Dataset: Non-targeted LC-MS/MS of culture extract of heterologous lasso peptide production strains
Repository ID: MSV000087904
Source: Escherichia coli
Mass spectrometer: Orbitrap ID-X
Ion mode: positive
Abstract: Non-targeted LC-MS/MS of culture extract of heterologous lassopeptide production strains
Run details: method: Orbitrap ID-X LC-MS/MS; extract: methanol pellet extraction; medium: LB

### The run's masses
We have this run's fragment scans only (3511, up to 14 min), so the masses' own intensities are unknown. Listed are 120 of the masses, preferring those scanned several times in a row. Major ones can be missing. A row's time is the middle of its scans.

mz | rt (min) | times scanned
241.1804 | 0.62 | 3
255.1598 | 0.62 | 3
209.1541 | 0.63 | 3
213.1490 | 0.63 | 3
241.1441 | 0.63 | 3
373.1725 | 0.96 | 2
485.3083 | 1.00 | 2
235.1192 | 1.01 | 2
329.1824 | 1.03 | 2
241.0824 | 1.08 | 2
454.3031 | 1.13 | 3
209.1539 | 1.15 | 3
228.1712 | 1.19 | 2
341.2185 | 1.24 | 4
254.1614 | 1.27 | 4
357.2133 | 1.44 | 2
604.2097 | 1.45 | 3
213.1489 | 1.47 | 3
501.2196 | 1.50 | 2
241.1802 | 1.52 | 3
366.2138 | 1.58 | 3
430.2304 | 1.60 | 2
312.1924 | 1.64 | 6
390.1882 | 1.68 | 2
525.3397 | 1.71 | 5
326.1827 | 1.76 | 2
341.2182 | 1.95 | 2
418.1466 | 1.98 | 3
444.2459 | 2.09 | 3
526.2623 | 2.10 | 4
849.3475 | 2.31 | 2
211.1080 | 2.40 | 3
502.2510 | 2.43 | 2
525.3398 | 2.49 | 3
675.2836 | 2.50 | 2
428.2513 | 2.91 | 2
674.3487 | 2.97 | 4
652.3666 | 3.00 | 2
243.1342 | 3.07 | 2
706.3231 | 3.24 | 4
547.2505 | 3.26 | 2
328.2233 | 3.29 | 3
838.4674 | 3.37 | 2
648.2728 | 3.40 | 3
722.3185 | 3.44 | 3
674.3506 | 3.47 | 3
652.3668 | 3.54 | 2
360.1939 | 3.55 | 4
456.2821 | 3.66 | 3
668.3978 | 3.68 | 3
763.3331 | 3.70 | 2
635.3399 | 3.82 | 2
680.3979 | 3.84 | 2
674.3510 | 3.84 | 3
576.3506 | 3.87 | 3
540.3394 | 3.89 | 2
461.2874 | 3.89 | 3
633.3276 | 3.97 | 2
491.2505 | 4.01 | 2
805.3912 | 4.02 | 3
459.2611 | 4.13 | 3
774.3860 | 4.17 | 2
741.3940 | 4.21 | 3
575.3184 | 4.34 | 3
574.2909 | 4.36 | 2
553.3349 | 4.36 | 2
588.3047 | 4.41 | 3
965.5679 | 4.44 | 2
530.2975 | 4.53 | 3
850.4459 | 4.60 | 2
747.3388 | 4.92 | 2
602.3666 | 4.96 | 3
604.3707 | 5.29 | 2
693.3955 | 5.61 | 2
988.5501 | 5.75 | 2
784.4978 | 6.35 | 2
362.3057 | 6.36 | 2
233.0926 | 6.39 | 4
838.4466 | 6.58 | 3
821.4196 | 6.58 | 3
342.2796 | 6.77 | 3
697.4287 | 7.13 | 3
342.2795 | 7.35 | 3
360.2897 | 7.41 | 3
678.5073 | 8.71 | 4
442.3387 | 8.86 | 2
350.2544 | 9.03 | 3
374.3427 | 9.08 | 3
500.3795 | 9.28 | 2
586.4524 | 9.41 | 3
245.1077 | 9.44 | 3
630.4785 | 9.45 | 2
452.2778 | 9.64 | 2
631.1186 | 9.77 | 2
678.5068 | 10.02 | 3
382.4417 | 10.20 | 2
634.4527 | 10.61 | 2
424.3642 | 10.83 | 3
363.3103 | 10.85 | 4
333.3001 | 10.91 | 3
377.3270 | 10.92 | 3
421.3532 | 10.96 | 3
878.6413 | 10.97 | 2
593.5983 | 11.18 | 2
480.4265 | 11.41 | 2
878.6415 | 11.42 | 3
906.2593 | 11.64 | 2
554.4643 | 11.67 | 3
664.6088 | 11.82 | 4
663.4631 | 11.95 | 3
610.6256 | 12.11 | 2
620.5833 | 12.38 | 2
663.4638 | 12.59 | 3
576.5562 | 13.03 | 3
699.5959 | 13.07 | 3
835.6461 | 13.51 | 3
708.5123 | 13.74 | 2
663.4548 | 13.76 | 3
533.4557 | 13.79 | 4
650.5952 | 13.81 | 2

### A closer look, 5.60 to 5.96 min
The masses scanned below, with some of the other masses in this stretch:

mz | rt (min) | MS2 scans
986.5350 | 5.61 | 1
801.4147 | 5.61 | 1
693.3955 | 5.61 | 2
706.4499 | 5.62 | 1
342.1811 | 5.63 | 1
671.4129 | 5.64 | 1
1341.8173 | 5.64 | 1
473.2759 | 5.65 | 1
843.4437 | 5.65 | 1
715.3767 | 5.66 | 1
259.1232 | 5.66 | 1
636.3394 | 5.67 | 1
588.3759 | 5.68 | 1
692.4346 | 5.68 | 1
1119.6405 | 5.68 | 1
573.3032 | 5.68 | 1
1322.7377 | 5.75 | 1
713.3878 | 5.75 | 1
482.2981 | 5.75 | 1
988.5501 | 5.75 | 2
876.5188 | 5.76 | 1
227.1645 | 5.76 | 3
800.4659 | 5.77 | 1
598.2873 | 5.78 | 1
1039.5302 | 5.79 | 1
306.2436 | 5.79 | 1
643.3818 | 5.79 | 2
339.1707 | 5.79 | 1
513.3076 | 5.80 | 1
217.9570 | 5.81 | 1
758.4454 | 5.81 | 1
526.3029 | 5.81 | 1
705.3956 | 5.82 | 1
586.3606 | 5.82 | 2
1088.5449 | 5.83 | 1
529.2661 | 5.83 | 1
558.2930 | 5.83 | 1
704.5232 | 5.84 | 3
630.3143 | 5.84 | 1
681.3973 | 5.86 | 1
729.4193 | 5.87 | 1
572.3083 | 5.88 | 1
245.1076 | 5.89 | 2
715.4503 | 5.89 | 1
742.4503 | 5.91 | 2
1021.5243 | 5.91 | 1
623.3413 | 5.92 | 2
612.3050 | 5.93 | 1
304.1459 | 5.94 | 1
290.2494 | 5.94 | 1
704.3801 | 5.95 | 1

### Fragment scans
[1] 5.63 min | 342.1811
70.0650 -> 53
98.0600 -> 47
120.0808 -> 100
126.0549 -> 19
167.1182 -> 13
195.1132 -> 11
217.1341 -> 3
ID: Likely formula C19H23N3O3 ([M+H]+, ion C19H24N3O3+). Confidence 0.94.
Candidates for C19H23N3O3 [M+H]+, with the chance of each: O=C1NC(Cc2ccccc2)C(=O)N2CCCC2C(=O)N2CCCC12 (in silico): 0.14 | O=C1C2CCCN2C(=O)C2CCCN2C(=O)CN1Cc1ccccc1: 0.03 | O=C1OC(C2CCCN2C(=O)C2CCCN2)=NC1Cc1ccccc1 (in silico): 0.03 | other: 0.80
Peaks: m/z 70.0650 C4H8N+ | m/z 98.0600 C5H8NO+ | m/z 120.0808 C8H10N+ | m/z 126.0549 C6H8NO2+ | m/z 167.1182 C9H15N2O+ | m/z 195.1132 C10H15N2O2+

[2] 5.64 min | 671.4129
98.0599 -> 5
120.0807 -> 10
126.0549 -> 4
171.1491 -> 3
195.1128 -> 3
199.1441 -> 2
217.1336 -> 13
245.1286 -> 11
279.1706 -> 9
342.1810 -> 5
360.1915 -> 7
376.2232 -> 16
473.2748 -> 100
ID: Likely formula C35H54N6O7 ([M+H]+, ion C35H55N6O7+). Confidence 0.98. Likely class: Polypeptides.
Candidates for C35H54N6O7 [M+H]+, with the chance of each: CC(C)CC(NC(=O)C(Cc1ccccc1)NC(=O)C1CCCN1C(=O)C1CCCN1C(=O)C(NC(=O)C(N)C(C)C)C(C)C)C(=O)O: 0.57 | CCC(C)C(NC(=O)C(Cc1ccccc1)NC(=O)C1CCCN1C(=O)C1CCCN1C(=O)C(NC(=O)C(N)C(C)C)C(C)C)C(=O)O (in silico): 0.05 | other: 0.38
Peaks: m/z 98.0599 C5H8NO+ | m/z 120.0807 C8H10N+ | m/z 217.1336 C13H17N2O+ | m/z 245.1286 C14H17N2O2+ | m/z 279.1706 C15H23N2O3+ | m/z 342.1810 C19H24N3O3+ | m/z 360.1915 C19H26N3O4+ | m/z 376.2232 C20H30N3O4+ | m/z 473.2748 C25H37N4O5+

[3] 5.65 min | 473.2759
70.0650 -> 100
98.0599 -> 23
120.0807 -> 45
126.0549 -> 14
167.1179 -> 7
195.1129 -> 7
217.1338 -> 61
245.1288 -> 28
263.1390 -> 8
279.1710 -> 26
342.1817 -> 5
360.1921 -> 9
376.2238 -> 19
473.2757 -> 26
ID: Likely formula C25H36N4O5 ([M+H]+, ion C25H37N4O5+). Confidence 1.00. Likely class: Polypeptides.
Candidates for C25H36N4O5 [M+H]+, with the chance of each: CC(C)CC(NC(=O)C(Cc1ccccc1)NC(=O)C1CCCN1C(=O)C1CCCN1)C(=O)O (in silico): 0.16 | CCC(C)C(NC(=O)C(Cc1ccccc1)NC(=O)C1CCCN1C(=O)C1CCCN1)C(=O)O (in silico): 0.07 | other: 0.77
Peaks: m/z 70.0650 C4H8N+ | m/z 98.0599 C5H8NO+ | m/z 120.0807 C8H10N+ | m/z 126.0549 C6H8NO2+ | m/z 167.1179 C9H15N2O+ | m/z 195.1129 C10H15N2O2+ | m/z 217.1338 C13H17N2O+ | m/z 245.1288 C14H17N2O2+ | m/z 263.1390 C14H19N2O3+ | m/z 279.1710 C15H23N2O3+ | m/z 342.1817 C19H24N3O3+ | m/z 360.1921 C19H26N3O4+ | m/z 376.2238 C20H30N3O4+ (C5H7NO lost) | m/z 473.2757 C25H37N4O5+ precursor

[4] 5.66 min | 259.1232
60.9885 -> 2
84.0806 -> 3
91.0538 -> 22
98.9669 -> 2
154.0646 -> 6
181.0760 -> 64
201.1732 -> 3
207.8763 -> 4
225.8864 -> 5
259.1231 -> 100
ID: Likely formula C18H14N2 ([M+H]+, ion C18H15N2+). Confidence 0.97.
Candidates for C18H14N2 [M+H]+, with the chance of each: 1-benzyl-9H-pyrido[3,4-b]indole, c1ccc(Cc2nccc3c2[nH]c2ccccc23)cc1: 0.16 | Marinoquinoline C, c1ccc(Cc2nc3ccccc3c3cc[nH]c23)cc1: 0.07 | other: 0.77
Peaks: m/z 91.0538 C7H7+ | m/z 154.0646 C11H8N+ | m/z 181.0760 C12H9N2+ (C6H6 lost) | m/z 259.1231 C18H15N2+ precursor

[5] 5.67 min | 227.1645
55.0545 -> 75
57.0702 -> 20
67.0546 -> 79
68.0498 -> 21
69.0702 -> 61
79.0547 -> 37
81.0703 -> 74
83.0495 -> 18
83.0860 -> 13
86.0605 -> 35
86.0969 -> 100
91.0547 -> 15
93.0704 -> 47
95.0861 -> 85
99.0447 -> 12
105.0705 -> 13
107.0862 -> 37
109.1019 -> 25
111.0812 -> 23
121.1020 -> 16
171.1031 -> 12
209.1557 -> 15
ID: Small ions: 99.0447 C5H7O2+, 95.0861 C7H11+, 93.0704 C7H9+, 83.0860 C6H11+, 83.0495 C5H7O+, 81.0703 C6H9+, 79.0547 C6H7+, 69.0702 C5H9+, 67.0546 C5H7+, 57.0702 C4H9+, 55.0545 C4H7+. No confident formula. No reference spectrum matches.

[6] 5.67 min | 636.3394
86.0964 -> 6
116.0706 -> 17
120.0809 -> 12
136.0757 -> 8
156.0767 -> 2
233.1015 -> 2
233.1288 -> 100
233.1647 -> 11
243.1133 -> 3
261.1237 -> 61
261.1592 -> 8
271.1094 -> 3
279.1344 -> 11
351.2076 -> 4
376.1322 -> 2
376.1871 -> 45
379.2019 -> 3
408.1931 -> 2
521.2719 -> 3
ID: Likely formula C34H45N5O7 ([M+H]+, ion C34H46N5O7+). Confidence 0.99.
Candidates for C34H45N5O7 [M+H]+, with the chance of each: CC(C)CC(NC(=O)C(N)Cc1ccccc1)C(=O)N1CCCC1C(=O)NC(Cc1ccc(O)cc1)C(=O)N1CCCC1C(=O)O (in silico): 0.06 | CCC(C)C(NC(=O)C(N)Cc1ccccc1)C(=O)N1CCCC1C(=O)NC(Cc1ccc(O)cc1)C(=O)N1CCCC1C(=O)O (in silico): 0.05 | other: 0.89
Peaks: m/z 86.0964 C5H12N+ | m/z 116.0706 C5H10NO2+ | m/z 120.0809 C8H10N+ | m/z 136.0757 C8H10NO+ | m/z 233.1288 C13H17N2O2+ | m/z 233.1647 C14H21N2O+ | m/z 261.1237 C14H17N2O3+ | m/z 261.1592 C15H21N2O2+ | m/z 279.1344 C14H19N2O4+ | m/z 376.1871 C19H26N3O5+

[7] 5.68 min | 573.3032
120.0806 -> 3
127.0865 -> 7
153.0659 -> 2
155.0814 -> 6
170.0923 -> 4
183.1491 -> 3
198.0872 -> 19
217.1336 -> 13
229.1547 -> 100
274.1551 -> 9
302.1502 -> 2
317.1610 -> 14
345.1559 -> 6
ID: Likely formula C28H40N6O7 ([M+H]+, ion C28H41N6O7+). Confidence 1.00.
Peaks: m/z 127.0865 C6H11N2O+ | m/z 155.0814 C7H11N2O2+ | m/z 198.0872 C8H12N3O3+ | m/z 217.1336 C13H17N2O+ | m/z 229.1547 C11H21N2O3+ | m/z 274.1551 C15H20N3O2+ | m/z 317.1610 C16H21N4O3+ | m/z 345.1559 C17H21N4O4+

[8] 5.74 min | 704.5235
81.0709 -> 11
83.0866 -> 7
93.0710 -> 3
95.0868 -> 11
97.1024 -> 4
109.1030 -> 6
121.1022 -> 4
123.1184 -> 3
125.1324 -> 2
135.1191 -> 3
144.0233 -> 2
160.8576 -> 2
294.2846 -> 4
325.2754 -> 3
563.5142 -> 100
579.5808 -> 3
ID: Composition C38H75NO8P+; not identified further. Confidence 0.91. Likely class: Glycerophospholipids.
Peaks: m/z 563.5142 C33H72O4P+

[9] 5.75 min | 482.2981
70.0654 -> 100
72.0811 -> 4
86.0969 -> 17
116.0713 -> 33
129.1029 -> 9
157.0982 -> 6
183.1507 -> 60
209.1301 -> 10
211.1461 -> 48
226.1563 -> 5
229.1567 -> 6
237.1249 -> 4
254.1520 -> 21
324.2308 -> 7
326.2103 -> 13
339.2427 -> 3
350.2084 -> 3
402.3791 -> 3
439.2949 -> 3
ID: Likely formula C23H39N5O6 ([M+H]+, ion C23H40N5O6+). Confidence 0.98. Likely class: Polypeptides.
Peaks: m/z 70.0654 C4H8N+ | m/z 72.0811 C4H10N+ | m/z 86.0969 C5H12N+ | m/z 116.0713 C5H10NO2+ | m/z 129.1029 C6H13N2O+ | m/z 326.2103 C21H28NO2+

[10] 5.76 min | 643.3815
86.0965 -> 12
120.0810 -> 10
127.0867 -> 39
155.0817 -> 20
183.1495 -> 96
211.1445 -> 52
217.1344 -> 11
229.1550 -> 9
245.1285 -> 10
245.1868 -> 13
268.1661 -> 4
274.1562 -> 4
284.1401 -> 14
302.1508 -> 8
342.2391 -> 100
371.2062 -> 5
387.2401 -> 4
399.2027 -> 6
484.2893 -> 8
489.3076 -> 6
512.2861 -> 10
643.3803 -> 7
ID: Likely formula C33H50N6O7 ([M+H]+, ion C33H51N6O7+). Confidence 0.82. Likely class: Polypeptides.
Candidates for C33H50N6O7 [M+H]+, with the chance of each: CCC(C)C(NC(=O)C(NC(=O)C1CCCN1C(=O)C(Cc1ccccc1)NC(=O)C1CCCN1C(=O)CN)C(C)CC)C(=O)O: 0.09 | CCC(C)C(NC(=O)C1CCCN1C(=O)C(Cc1ccccc1)NC(=O)C1CCCN1C(=O)CN)C(=O)NC(CC(C)C)C(=O)O: 0.03 | other: 0.88
Peaks: m/z 86.0965 C5H12N+ | m/z 120.0810 C8H10N+ | m/z 127.0867 C6H11N2O+ | m/z 155.0817 C7H11N2O2+ | m/z 183.1495 C10H19N2O+ | m/z 211.1445 C11H19N2O2+ | m/z 217.1344 C13H17N2O+ | m/z 229.1550 C11H21N2O3+ | m/z 245.1285 C14H17N2O2+ | m/z 245.1868 C12H25N2O3+ | m/z 268.1661 C13H22N3O3+ | m/z 284.1401 C16H18N3O2+ | m/z 342.2391 C17H32N3O4+ | m/z 399.2027 C21H27N4O4+ | m/z 489.3076 C26H41N4O5+ | m/z 512.2861 C27H38N5O5+ | m/z 643.3803 C33H51N6O7+ precursor

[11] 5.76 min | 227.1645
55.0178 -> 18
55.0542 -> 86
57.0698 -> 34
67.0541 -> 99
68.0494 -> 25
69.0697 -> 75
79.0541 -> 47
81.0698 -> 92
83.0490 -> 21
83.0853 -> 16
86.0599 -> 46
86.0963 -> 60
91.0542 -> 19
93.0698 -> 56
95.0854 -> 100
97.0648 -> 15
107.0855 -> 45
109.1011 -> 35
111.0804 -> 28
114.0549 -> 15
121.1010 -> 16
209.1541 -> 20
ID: Losses from the precursor: H2O to 209.1541. Small ions: 121.1010 C9H13+, 111.0804 C7H11O+, 109.1011 C8H13+, 107.0855 C8H11+, 97.0648 C6H9O+, 95.0854 C7H11+, 93.0698 C7H9+, 83.0853 C6H11+, 83.0490 C5H7O+, 81.0698 C6H9+, 79.0541 C6H7+, 69.0697 C5H9+, 67.0541 C5H7+, 57.0698 C4H9+, 55.0542 C4H7+, 55.0178 C3H3O+. No confident formula. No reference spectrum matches.

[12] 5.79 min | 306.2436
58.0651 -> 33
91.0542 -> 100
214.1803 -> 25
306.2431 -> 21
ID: Likely formula C19H32NO2 ([M]+, ion C19H32NO2+). Confidence 0.98. Likely class: Benzene and substituted derivatives.
Candidates for C19H32NO2 [M]+, with the chance of each: C[N+](C)(CCCCCCCCCC(=O)O)Cc1ccccc1 (in silico): 0.21 | other: 0.79
Peaks: m/z 58.0651 C3H8N+ | m/z 91.0542 C7H7+ | m/z 214.1803 C12H24NO2+ (C7H8 lost) | m/z 306.2431 C19H32NO2+ precursor

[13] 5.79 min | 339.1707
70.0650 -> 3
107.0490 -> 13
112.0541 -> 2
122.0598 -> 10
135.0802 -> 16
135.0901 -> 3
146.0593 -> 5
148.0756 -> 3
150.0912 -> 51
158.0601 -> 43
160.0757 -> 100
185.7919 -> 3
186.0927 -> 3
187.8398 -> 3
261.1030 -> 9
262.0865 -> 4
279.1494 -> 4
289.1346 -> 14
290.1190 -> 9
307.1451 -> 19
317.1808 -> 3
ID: Likely formula C20H22N2O3 ([M+H]+, ion C20H23N2O3+). Confidence 0.93.
Peaks: m/z 107.0490 C7H7O+ | m/z 122.0598 C7H8NO+ | m/z 135.0802 C9H11O+ | m/z 146.0593 C9H8NO+ | m/z 150.0912 C9H12NO+ | m/z 158.0601 C10H8NO+ | m/z 160.0757 C10H10NO+ | m/z 261.1030 C17H13N2O+ | m/z 262.0865 C17H12NO2+ | m/z 289.1346 C19H17N2O+ | m/z 307.1451 C19H19N2O2+ (CH4O lost)

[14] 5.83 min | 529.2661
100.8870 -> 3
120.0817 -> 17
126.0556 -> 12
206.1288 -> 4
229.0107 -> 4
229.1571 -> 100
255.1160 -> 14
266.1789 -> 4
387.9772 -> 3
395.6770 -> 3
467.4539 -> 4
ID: Likely formula C27H36N4O7 ([M+H]+, ion C27H37N4O7+). Confidence 0.92.
Peaks: m/z 120.0817 C8H10N+ | m/z 126.0556 C6H8NO2+ | m/z 206.1288 C11H16N3O+ | m/z 229.1571 C14H19N3+• | m/z 255.1160 C20H15+

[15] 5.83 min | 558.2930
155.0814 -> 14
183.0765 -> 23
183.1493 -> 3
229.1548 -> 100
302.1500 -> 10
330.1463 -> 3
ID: Composition C28H40N5O7+; not identified further. Confidence 0.98. Likely class: Polypeptides.
Peaks: m/z 155.0814 C7H11N2O2+ | m/z 183.0765 C8H11N2O3+ | m/z 229.1548 C11H21N2O3+ | m/z 302.1500 C16H20N3O3+

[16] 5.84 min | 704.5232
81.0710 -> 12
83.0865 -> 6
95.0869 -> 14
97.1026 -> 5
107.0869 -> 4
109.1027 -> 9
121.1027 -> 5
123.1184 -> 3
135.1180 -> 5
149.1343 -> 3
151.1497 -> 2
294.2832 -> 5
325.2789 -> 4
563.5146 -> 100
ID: Composition C38H75NO8P+; not identified further. Confidence 0.91. Likely class: Glycerophospholipids.
Peaks: m/z 563.5146 C33H72O4P+

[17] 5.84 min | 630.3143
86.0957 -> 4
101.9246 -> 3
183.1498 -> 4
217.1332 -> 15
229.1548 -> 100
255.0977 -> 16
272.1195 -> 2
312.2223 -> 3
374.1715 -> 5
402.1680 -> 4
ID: Likely formula C31H43N5O9 ([M+H]+, ion C31H44N5O9+). Confidence 0.99.
Peaks: m/z 217.1332 C13H17N2O+ | m/z 229.1548 C11H21N2O3+ | m/z 255.0977 C11H15N2O5+ | m/z 374.1715 C19H24N3O5+

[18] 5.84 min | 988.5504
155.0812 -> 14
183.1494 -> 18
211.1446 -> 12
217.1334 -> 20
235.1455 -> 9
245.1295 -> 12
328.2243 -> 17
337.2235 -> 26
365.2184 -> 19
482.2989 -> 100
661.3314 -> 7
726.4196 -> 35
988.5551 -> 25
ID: Likely formula C51H73N9O11 ([M+H]+, ion C51H74N9O11+). Confidence 0.79.
Peaks: m/z 155.0812 C7H11N2O2+ | m/z 183.1494 C10H19N2O+ | m/z 211.1446 C11H19N2O2+ | m/z 217.1334 C13H17N2O+ | m/z 337.2235 C17H29N4O3+ | m/z 988.5551 C51H74N9O11+ precursor

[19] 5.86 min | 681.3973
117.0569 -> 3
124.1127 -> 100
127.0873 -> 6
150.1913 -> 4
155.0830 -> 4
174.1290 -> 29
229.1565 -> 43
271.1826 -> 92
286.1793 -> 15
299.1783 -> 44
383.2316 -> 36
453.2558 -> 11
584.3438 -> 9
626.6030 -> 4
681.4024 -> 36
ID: Likely formula C36H52N6O7 ([M+H]+, ion C36H53N6O7+). Confidence 0.94.
Peaks: m/z 124.1127 C8H14N+ | m/z 127.0873 C6H11N2O+ | m/z 229.1565 C14H19N3+• | m/z 286.1793 C18H24NO2+ | m/z 299.1783 C23H23+ | m/z 584.3438 C31H46N5O6+ (C5H7NO lost) | m/z 681.4024 C36H53N6O7+ precursor

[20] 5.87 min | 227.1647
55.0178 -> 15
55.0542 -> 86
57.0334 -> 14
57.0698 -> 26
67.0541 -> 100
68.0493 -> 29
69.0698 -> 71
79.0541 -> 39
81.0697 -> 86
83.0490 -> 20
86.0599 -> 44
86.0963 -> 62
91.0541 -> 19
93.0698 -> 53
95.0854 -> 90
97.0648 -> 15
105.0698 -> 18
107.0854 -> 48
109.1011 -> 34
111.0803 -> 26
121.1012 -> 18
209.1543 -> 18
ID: Losses from the precursor: H2O to 209.1543. Small ions: 121.1012 C9H13+, 111.0803 C7H11O+, 109.1011 C8H13+, 107.0854 C8H11+, 97.0648 C6H9O+, 95.0854 C7H11+, 93.0698 C7H9+, 83.0490 C5H7O+, 81.0697 C6H9+, 79.0541 C6H7+, 69.0698 C5H9+, 67.0541 C5H7+, 57.0698 C4H9+, 57.0334 C3H5O+, 55.0542 C4H7+, 55.0178 C3H3O+. No confident formula. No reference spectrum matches.

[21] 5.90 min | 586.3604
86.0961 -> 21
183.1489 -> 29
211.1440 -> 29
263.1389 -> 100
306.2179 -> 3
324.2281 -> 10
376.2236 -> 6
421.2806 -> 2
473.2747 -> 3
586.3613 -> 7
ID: [M+H]+ of C31H47N5O6; a weak lead is CC(C)CC(N)C(=O)N1CCCC1C(=O)NC(CC(C)C)C(=O)N1CCCC1C(=O)NC(Cc1ccccc1)C(=O)O or something close to it. Confidence 0.52.
Candidates for C31H47N5O6 [M+H]+, with the chance of each: CC(C)CC(N)C(=O)N1CCCC1C(=O)NC(CC(C)C)C(=O)N1CCCC1C(=O)NC(Cc1ccccc1)C(=O)O: 0.34 | other: 0.66
Peaks: m/z 86.0961 C5H12N+ | m/z 183.1489 C10H19N2O+ | m/z 211.1440 C11H19N2O2+ | m/z 263.1389 C14H19N2O3+ | m/z 324.2281 C17H30N3O3+ | m/z 376.2236 C20H30N3O4+ | m/z 586.3613 C31H48N5O6+ precursor

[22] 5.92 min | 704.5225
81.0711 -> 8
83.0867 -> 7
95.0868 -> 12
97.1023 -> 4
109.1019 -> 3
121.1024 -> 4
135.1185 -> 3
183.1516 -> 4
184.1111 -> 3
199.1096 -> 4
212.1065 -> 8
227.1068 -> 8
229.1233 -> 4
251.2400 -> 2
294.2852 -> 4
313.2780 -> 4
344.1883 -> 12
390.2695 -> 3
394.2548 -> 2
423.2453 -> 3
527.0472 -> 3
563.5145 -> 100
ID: Composition C38H75NO8P+; not identified further. Confidence 0.91. Likely class: Glycerophospholipids.
Peaks: m/z 212.1065 C14H14NO+ | m/z 227.1068 C15H15O2+ | m/z 563.5145 C33H72O4P+

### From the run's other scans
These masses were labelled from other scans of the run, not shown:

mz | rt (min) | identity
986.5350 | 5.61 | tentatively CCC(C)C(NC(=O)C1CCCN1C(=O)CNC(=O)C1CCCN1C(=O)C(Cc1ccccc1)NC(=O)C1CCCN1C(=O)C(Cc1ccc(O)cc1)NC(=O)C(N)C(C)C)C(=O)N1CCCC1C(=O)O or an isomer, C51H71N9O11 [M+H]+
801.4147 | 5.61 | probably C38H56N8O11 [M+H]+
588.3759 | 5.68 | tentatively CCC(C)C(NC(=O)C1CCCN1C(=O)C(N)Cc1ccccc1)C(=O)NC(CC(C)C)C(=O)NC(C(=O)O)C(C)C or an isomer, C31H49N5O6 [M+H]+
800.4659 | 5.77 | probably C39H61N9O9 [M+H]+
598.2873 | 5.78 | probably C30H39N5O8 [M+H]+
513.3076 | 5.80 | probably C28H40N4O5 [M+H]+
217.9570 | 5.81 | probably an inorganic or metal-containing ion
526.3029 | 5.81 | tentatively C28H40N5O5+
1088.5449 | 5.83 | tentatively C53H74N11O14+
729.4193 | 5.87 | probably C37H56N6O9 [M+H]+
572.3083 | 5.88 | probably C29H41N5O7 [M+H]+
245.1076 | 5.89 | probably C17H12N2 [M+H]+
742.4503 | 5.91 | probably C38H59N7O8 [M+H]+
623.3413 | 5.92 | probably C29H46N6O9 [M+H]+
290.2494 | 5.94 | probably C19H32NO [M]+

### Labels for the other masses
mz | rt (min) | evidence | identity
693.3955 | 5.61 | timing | probably [M+Na]+ of the molecule that gives 671.4129 (C35H54N6O7)
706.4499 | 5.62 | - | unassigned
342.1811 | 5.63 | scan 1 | probably C19H23N3O3 [M+H]+
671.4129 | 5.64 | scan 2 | probably C35H54N6O7 [M+H]+
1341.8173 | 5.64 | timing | probably [2M+H]+ of the molecule that gives 671.4129 (C35H54N6O7)
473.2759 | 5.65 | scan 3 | probably C25H36N4O5 [M+H]+
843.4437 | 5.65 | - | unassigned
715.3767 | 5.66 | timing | probably [M+2Na-H]+ of the molecule that gives 671.4129 (C35H54N6O7)
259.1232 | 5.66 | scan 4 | probably C18H14N2 [M+H]+
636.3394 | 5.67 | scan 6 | probably C34H45N5O7 [M+H]+
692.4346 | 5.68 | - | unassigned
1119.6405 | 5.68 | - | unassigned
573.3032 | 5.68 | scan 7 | probably C28H40N6O7 [M+H]+
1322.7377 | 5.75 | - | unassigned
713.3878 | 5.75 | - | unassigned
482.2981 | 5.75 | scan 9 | probably C23H39N5O6 [M+H]+
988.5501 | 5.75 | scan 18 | probably C51H73N9O11 [M+H]+
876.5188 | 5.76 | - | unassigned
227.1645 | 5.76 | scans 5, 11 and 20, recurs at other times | unassigned (perhaps background, or a peak's tail)
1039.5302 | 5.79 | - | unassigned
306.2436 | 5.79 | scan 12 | probably C19H32NO2 [M]+
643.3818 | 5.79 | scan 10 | probably C33H50N6O7 [M+H]+
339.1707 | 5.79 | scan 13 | probably C20H22N2O3 [M+H]+
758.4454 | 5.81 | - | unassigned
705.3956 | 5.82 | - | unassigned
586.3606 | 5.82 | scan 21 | tentatively CC(C)CC(N)C(=O)N1CCCC1C(=O)NC(CC(C)C)C(=O)N1CCCC1C(=O)NC(Cc1ccccc1)C(=O)O or an isomer, C31H47N5O6 [M+H]+
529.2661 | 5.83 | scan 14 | probably C27H36N4O7 [M+H]+
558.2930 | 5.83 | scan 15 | C28H40N5O7+
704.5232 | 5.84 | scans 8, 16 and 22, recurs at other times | C38H75NO8P+ (perhaps background, or a peak's tail)
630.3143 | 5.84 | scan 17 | probably C31H43N5O9 [M+H]+
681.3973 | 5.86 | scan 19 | probably C36H52N6O7 [M+H]+
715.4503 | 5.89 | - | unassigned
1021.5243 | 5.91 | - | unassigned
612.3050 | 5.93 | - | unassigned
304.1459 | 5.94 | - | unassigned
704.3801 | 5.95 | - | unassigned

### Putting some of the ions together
- At 5.64 min, 4 masses probably come from one molecule, C35H54N6O7: 671.4129 [M+H]+, 693.3955 [M+Na]+, 715.3767 [M+2Na-H]+ and 1341.8173 [2M+H]+.